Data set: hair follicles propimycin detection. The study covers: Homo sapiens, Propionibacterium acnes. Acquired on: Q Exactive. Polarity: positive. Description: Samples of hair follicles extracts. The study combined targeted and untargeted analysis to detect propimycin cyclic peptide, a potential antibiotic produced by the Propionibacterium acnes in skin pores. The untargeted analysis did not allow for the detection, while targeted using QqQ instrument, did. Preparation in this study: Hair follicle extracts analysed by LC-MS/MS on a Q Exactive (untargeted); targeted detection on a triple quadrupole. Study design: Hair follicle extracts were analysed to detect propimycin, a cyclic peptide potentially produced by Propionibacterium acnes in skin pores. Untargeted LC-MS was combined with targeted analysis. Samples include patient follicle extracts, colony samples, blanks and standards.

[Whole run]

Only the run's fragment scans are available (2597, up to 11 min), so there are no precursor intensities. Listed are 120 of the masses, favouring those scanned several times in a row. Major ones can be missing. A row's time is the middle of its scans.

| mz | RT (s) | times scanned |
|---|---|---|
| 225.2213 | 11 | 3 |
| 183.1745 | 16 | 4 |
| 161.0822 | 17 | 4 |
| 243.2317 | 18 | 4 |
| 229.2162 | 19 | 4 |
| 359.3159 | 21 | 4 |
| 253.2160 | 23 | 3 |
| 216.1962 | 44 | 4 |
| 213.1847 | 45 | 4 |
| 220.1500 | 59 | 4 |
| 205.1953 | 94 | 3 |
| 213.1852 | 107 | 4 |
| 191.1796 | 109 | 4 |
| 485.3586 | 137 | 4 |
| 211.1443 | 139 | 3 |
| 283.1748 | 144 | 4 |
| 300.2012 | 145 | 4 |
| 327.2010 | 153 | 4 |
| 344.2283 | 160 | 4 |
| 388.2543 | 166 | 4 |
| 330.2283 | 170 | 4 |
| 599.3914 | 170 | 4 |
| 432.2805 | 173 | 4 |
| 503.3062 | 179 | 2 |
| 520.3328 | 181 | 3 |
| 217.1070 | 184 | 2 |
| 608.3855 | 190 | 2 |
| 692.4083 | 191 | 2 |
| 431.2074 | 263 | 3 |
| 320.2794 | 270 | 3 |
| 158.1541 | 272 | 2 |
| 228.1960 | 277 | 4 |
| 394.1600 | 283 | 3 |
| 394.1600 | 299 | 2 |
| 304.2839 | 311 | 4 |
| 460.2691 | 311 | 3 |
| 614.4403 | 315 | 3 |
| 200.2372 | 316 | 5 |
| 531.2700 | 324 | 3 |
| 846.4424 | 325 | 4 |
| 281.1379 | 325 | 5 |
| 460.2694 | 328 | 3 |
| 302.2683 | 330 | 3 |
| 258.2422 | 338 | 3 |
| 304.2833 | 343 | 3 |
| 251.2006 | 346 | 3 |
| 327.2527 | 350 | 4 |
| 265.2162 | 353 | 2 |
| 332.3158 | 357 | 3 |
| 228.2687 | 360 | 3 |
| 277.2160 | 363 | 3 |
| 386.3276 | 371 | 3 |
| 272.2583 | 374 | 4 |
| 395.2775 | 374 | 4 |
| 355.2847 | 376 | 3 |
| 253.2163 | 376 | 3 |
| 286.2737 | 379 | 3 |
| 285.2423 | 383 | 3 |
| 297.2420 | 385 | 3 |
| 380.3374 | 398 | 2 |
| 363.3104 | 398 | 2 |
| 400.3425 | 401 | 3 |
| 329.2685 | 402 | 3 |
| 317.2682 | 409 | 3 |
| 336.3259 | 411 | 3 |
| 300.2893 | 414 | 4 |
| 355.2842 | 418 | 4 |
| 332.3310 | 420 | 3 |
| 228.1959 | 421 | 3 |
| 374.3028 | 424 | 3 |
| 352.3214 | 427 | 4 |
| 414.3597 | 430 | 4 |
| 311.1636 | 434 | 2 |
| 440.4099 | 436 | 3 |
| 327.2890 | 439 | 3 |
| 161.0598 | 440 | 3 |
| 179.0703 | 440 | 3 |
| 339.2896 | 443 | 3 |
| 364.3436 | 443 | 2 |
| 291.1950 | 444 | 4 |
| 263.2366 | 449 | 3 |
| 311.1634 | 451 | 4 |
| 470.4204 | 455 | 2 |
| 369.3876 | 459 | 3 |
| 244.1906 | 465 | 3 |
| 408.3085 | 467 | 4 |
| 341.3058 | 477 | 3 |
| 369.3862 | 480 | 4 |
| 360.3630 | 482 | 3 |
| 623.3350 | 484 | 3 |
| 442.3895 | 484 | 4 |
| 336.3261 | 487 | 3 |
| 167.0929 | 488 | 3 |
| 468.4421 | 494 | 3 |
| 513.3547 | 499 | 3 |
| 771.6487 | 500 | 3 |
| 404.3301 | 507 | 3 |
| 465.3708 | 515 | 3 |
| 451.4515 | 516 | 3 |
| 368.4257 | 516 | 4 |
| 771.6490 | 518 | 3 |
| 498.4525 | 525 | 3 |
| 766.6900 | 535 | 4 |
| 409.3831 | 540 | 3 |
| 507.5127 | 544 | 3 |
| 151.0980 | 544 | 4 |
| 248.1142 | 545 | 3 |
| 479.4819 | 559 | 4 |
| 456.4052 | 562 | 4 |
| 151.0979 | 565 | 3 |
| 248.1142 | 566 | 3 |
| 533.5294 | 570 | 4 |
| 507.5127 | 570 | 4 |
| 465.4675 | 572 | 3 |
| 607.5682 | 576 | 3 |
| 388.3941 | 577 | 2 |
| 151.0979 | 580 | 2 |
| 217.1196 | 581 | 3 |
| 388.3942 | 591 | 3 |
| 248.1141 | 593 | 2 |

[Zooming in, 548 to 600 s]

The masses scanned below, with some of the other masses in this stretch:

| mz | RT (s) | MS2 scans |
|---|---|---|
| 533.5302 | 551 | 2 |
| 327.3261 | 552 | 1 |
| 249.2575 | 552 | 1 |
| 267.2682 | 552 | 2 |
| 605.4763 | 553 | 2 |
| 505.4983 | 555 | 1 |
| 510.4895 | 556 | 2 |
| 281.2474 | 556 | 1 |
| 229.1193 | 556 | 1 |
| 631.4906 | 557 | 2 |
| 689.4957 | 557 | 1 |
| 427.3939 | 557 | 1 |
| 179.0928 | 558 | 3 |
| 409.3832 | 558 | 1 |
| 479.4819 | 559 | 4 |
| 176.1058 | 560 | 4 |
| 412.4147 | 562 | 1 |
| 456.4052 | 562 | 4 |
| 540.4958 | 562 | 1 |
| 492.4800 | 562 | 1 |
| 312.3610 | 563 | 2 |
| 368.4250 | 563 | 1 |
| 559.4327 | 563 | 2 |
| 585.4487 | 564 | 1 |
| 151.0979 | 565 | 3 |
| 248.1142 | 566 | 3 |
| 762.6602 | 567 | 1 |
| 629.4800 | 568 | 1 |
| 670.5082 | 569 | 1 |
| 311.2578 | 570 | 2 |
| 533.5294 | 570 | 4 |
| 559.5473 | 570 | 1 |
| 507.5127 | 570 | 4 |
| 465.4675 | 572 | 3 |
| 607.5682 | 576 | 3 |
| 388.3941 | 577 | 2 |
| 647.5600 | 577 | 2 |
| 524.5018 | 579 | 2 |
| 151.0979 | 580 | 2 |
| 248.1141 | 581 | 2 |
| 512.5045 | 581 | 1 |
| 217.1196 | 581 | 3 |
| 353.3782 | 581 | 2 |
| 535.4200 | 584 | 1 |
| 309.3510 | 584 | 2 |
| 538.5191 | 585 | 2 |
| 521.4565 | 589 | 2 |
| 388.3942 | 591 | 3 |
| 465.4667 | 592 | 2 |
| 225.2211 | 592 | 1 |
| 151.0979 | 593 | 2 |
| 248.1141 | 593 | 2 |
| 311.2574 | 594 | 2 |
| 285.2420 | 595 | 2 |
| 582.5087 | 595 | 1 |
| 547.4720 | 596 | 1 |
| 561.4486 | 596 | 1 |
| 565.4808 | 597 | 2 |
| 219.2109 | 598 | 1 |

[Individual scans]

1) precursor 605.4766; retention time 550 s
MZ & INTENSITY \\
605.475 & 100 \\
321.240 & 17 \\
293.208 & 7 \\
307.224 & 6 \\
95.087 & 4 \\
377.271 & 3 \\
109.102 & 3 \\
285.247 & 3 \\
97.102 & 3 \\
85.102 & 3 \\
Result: Tentative composition C35H66NaO6+.
Annotated peaks:
  605.475: C35H66NaO6+ (precursor)
  321.240: C18H34NaO3+
  307.224: C17H32NaO3+
  293.208: C16H30NaO3+
  95.087: C7H11+
  85.102: C6H13+

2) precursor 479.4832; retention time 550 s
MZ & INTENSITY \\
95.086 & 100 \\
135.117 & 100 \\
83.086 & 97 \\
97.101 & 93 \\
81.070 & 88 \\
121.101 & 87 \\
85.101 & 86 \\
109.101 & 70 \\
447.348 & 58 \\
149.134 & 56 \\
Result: Likely formula C32H62O2 ([M+H]+, ion C32H63O2+). (p = 0.79).
Annotated peaks:
  109.101: C8H13+
  97.101: C7H13+
  95.086: C7H11+
  85.101: C6H13+
  83.086: C6H11+
  81.070: C6H9+

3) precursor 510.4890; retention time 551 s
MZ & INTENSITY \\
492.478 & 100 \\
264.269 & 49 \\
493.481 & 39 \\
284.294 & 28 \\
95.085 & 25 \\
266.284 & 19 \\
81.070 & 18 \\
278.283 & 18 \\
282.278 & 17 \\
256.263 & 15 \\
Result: ceramide; Cer 32:1;O2; C32H63NO3; [M+H]+. Sum composition; the individual chains are not resolved.
Annotated peaks:
  492.478: C32H62NO2+ loss of H2O
  284.294: C18H38NO+
  282.278: C18H36NO+
  278.283: C19H36N+
  266.284: C18H36N+
  264.269: C18H34N+
  256.263: C16H34NO+
  95.085: C7H11+
  81.070: C6H9+

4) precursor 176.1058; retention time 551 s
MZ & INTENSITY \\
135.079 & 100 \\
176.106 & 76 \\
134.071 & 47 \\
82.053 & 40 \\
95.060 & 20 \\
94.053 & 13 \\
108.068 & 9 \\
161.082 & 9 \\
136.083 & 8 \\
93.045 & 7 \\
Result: Tentative composition C11H14NO+. This spectrum alone may not be enough to confirm it.

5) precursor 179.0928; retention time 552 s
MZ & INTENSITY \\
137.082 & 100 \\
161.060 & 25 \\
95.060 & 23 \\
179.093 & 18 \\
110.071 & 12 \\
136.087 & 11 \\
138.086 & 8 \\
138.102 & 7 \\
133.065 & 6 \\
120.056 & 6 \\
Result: Likely formula C8H10N4O ([M+H]+, ion C8H11N4O+). (p = 0.82).
Annotated peaks:
  179.093: C8H11N4O+ (precursor)
  137.082: C6H9N4+ loss of C2H2O
  136.087: C7H10N3+ loss of HNCO
  120.056: C6H6N3+ loss of C2H5NO
  110.071: C5H8N3+ loss of C3H3NO
  95.060: C5H7N2+ loss of C3H4N2O

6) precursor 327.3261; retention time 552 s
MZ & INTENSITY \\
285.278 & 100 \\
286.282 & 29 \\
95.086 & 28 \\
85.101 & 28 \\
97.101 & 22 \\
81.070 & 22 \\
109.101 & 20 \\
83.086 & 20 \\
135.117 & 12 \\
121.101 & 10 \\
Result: Likely formula C21H42O2 ([M+H]+, ion C21H43O2+). (p = 0.99).
Annotated peaks:
  285.278: C18H37O2+ loss of C3H6
  109.101: C8H13+
  97.101: C7H13+
  95.086: C7H11+
  85.101: C6H13+
  83.086: C6H11+
  81.070: C6H9+
Structure candidates for C21H42O2 [M+H]+, most likely first:
  propan-2-yl octadecanoate, CCCCCCCCCCCCCCCCCC(=O)OC(C)C, p=18%
  propyl octadecanoate, CCCCCCCCCCCCCCCCCC(=O)OCCC, p=11%
  Heneicosanoic acid, CCCCCCCCCCCCCCCCCCCCC(=O)O, p=4%
  none of these, p=67%

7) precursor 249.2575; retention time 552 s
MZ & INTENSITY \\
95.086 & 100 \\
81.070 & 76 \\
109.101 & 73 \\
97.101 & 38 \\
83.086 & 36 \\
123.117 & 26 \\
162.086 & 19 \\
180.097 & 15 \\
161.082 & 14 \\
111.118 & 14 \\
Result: Ion formula C18H33+; adduct and structure open. This ion alone may not settle the call. (p = 0.98).
Annotated peaks:
  109.101: C8H13+ loss of C10H20
  97.101: C7H13+ loss of C11H20
  95.086: C7H11+ loss of C11H22
  83.086: C6H11+ loss of C12H22
  81.070: C6H9+ loss of C12H24

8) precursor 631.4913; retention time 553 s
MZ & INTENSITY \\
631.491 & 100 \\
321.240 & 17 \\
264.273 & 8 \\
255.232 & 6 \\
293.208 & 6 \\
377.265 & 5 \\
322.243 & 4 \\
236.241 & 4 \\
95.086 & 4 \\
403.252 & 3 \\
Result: Likely formula C37H68O6 ([M+Na]+, ion C37H68NaO6+). (p = 0.91).
Annotated peaks:
  631.491: C37H68NaO6+ (precursor)
  377.265: C21H38NaO4+
  321.240: C18H34NaO3+
  293.208: C16H30NaO3+
  255.232: C16H31O2+
  95.086: C7H11+

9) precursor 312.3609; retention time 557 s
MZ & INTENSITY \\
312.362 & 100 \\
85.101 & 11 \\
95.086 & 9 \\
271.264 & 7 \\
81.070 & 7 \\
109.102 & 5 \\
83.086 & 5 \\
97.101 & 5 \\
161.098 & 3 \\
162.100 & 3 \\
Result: Low-mass fragments fit 97.101 C7H13+, 95.086 C7H11+, 85.101 C6H13+, 83.086 C6H11+, 81.070 C6H9+. Formula: undetermined. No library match.

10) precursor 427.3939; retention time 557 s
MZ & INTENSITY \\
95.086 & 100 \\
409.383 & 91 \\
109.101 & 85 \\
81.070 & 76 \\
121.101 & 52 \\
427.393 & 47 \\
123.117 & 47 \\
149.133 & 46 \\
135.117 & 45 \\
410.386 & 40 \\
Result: Likely formula C30H50O ([M+H]+, ion C30H51O+). (p = 0.92).
Annotated peaks:
  427.393: C30H51O+ (precursor)
  409.383: C30H49+ loss of H2O
  149.133: C11H17+
  109.101: C8H13+
  95.086: C7H11+
  81.070: C6H9+

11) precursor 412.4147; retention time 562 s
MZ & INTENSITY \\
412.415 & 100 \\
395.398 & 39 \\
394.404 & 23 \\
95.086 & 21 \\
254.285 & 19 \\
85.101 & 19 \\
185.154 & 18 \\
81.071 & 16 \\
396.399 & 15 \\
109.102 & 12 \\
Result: Tentative composition C26H54NO2+. (p = 0.59).
Annotated peaks:
  412.415: C26H54NO2+ (precursor)
  394.404: C26H52NO+ loss of H2O
  254.285: C17H36N+ loss of C9H18O2
  185.154: C11H21O2+
  109.102: C8H13+
  95.086: C7H11+
  85.101: C6H13+
  81.071: C6H9+
Structure candidates for C26H53NO2 [M+H]+, most likely first:
  NAE 24:0, CCCCCCCCCCCCCCCCCCCCCCCC(=O)NCCO, p=25%
  none of these, p=75%

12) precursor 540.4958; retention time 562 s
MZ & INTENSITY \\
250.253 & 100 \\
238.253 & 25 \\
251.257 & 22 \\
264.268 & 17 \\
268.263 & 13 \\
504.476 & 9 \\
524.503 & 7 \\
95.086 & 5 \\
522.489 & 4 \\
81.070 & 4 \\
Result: Ion formula C33H66NO4+; adduct and structure open. (p = 1.00).
Annotated peaks:
  522.489: C33H64NO3+ loss of H2O
  504.476: C33H62NO2+ loss of 2 H2O
  268.263: C17H34NO+
  264.268: C18H34N+
  250.253: C17H32N+
  238.253: C16H32N+
  95.086: C7H11+
  81.070: C6H9+

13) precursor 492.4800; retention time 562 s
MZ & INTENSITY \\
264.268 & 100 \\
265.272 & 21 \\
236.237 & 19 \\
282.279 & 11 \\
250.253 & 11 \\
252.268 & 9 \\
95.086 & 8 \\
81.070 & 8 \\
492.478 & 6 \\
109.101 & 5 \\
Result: Cer 18:1;O2/14:0, C32H63NO3, [M+H-H2O]+; ceramide by its class-specific fragments.
Annotated peaks:
  492.478: C32H62NO2+ (precursor)
  282.279: C18H36NO+
  264.268: C18H34N+
  252.268: C17H34N+
  250.253: C17H32N+
  236.237: C16H30N+
  109.101: C8H13+
  95.086: C7H11+
  81.070: C6H9+

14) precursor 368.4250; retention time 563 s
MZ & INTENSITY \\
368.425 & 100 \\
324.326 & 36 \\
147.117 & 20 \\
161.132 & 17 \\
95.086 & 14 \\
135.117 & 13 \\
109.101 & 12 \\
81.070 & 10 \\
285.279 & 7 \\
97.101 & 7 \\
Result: Low-mass fragments fit 161.132 C12H17+, 147.117 C11H15+, 109.101 C8H13+, 97.101 C7H13+, 95.086 C7H11+, 81.070 C6H9+. Formula: undetermined. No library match.

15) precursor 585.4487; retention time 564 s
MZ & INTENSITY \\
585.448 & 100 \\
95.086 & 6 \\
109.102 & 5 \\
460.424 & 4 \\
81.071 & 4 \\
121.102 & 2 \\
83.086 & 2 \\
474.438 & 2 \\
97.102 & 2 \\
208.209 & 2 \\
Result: Tentative composition C35H62NaO5+.
Annotated peaks:
  585.448: C35H62NaO5+ (precursor)
  97.102: C7H13+
  95.086: C7H11+
  83.086: C6H11+
  81.071: C6H9+

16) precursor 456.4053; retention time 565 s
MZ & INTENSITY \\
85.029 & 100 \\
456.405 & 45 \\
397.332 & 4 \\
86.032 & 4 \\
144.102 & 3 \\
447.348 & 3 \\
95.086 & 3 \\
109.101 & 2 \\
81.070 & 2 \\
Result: acylcarnitine; CAR 20:0; C27H53NO4; [M+H]+.
Annotated peaks:
  456.405: C27H54NO4+ (precursor)
  397.332: C24H45O4+ loss of C3H9N
  85.029: C4H5O2+

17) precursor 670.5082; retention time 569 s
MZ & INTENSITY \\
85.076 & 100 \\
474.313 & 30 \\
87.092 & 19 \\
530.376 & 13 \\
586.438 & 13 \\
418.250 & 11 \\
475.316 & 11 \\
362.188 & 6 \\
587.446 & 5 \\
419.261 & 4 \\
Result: Low-mass fragments fit 87.092 C4H11N2+, 85.076 C4H9N2+. Formula: undetermined. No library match.

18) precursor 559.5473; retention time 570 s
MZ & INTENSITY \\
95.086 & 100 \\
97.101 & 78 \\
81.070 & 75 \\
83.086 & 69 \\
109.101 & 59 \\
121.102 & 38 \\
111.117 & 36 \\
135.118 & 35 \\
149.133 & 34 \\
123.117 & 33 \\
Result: Low-mass fragments fit 149.133 C11H17+, 111.117 C8H15+, 109.101 C8H13+, 97.101 C7H13+, 95.086 C7H11+, 83.086 C6H11+, 81.070 C6H9+. Candidate ion formulas, none certain: C38H71O2+, score 0.24. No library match.

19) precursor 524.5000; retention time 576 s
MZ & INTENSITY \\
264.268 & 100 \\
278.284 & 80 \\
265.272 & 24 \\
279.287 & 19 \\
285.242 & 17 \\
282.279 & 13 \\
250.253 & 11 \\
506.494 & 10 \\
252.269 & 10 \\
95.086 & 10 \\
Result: Low-mass fragments fit 95.086 C7H11+. Formula: undetermined. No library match.

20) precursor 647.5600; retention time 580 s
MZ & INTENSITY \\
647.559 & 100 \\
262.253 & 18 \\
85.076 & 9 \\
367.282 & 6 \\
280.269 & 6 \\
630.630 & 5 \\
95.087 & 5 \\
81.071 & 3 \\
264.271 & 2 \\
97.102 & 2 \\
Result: Ion formula C39H76NaO5+; adduct and structure open. This ion alone may not settle the call.

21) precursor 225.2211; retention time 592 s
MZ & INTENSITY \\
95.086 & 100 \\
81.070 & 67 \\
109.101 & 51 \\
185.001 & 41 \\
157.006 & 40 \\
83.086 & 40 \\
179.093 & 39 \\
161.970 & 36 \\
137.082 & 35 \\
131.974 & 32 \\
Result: Tentative composition C15H29O+. Much of the strong signal is not assigned to this ion.

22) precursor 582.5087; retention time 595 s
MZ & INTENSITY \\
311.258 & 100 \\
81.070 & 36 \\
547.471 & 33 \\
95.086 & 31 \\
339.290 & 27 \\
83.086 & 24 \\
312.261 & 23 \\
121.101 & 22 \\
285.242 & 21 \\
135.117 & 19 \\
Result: DG 16:1_16:1, C35H64O5, [M+NH4]+; diacylglycerol by its class-specific fragments.
Annotated peaks:
  547.471: C35H63O4+ loss of H2O + NH3
  339.290: C21H39O3+
  311.258: C19H35O3+
  285.242: C17H33O3+
  95.086: C7H11+
  83.086: C6H11+
  81.070: C6H9+

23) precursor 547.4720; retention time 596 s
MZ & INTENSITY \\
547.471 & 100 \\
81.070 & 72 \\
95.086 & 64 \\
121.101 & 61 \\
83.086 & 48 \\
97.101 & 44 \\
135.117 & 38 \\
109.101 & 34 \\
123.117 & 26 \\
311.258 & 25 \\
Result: Elutes with scan 22, and the two masses fit one molecule, C35H64O5, as [M+NH4]+ there and [M+H-H2O]+ here. The ion is then C35H63O4+.
Annotated peaks:
  547.471: C35H63O4+ (precursor)
  311.258: C19H35O3+
  109.101: C8H13+
  97.101: C7H13+
  95.086: C7H11+
  83.086: C6H11+
  81.070: C6H9+

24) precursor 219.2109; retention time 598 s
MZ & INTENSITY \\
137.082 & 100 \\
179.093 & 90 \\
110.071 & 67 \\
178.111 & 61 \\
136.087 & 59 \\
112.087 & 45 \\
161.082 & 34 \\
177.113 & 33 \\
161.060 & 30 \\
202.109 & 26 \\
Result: Tentative composition C16H27+. May be an in-source fragment. Much of the strong signal is not assigned to this ion.

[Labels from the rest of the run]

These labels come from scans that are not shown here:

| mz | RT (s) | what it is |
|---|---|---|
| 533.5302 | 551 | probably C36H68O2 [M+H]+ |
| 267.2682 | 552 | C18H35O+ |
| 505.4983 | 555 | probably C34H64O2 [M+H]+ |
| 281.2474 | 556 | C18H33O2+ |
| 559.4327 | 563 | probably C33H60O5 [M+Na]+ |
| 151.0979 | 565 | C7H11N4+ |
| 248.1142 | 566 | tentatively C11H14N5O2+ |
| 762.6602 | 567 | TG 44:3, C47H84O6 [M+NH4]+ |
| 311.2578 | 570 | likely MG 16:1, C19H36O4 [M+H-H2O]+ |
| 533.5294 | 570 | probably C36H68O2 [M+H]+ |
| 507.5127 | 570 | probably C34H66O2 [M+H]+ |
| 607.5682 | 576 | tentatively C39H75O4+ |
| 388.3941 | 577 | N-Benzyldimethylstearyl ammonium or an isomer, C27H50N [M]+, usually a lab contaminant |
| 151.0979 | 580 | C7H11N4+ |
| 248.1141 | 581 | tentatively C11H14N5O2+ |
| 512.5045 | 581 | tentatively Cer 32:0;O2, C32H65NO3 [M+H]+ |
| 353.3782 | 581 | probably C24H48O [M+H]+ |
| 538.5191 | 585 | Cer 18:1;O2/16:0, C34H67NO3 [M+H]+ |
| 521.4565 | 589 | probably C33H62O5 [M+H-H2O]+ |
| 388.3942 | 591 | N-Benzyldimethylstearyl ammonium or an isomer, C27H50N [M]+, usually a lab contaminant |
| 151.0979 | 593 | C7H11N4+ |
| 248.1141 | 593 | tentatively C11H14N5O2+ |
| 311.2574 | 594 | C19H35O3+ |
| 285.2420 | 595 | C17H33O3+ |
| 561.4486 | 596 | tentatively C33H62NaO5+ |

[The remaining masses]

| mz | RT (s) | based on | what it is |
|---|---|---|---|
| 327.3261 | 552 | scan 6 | probably C21H42O2 [M+H]+ |
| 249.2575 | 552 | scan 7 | probably C18H33+ |
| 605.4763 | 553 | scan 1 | tentatively C35H66NaO6+ |
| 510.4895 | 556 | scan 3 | Cer 32:1;O2, C32H63NO3 [M+H]+ |
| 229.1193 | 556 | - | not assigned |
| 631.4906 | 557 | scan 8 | probably C37H68O6 [M+Na]+ |
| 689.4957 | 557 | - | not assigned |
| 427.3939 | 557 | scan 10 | probably C30H50O [M+H]+ |
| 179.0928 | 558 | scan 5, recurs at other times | probably C8H10N4O [M+H]+ (perhaps background, or a peak's tail) |
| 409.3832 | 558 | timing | probably [M+H-H2O]+ of the molecule that gives 427.3939 (C30H50O) |
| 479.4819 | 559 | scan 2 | probably C32H62O2 [M+H]+ |
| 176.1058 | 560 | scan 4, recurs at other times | tentatively C11H14NO+ (perhaps background, or a peak's tail) |
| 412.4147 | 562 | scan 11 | tentatively C26H54NO2+ |
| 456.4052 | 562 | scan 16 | CAR 20:0, C27H53NO4 [M+H]+ |
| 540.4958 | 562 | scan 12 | C33H66NO4+ |
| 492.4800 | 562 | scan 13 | Cer 18:1;O2/14:0, C32H63NO3 [M+H-H2O]+ |
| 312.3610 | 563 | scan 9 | not assigned |
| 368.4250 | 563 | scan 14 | not assigned |
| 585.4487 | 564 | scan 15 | tentatively C35H62NaO5+ |
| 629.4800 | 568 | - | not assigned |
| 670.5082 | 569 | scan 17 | not assigned |
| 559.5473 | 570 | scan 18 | not assigned |
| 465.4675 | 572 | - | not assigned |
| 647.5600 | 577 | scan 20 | probably C39H76NaO5+ |
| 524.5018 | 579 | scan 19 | not assigned |
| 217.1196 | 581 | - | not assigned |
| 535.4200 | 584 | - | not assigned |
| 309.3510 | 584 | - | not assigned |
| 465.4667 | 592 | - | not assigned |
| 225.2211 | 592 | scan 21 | tentatively C15H29O+ (the spectrum may be mixed) |
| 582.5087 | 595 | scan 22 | DG 16:1_16:1, C35H64O5 [M+NH4]+ |
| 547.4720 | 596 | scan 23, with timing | probably [M+H-H2O]+ of the molecule that gives 582.5087 (DG 16:1_16:1) |
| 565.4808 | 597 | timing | probably [M+H]+ of the molecule that gives 582.5087 (DG 16:1_16:1) |
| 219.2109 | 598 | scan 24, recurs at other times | tentatively C16H27+ (the spectrum may be mixed) (perhaps background, or a peak's tail) |

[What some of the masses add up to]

- At 557 s, 2 masses probably come from one molecule, C30H50O: 427.3939 [M+H]+ and 409.3832 [M+H-H2O]+.
- At 595 s, 3 masses probably come from one molecule, DG 16:1_16:1 (C35H64O5): 582.5087 [M+NH4]+, 565.4808 [M+H]+ and 547.4720 [M+H-H2O]+.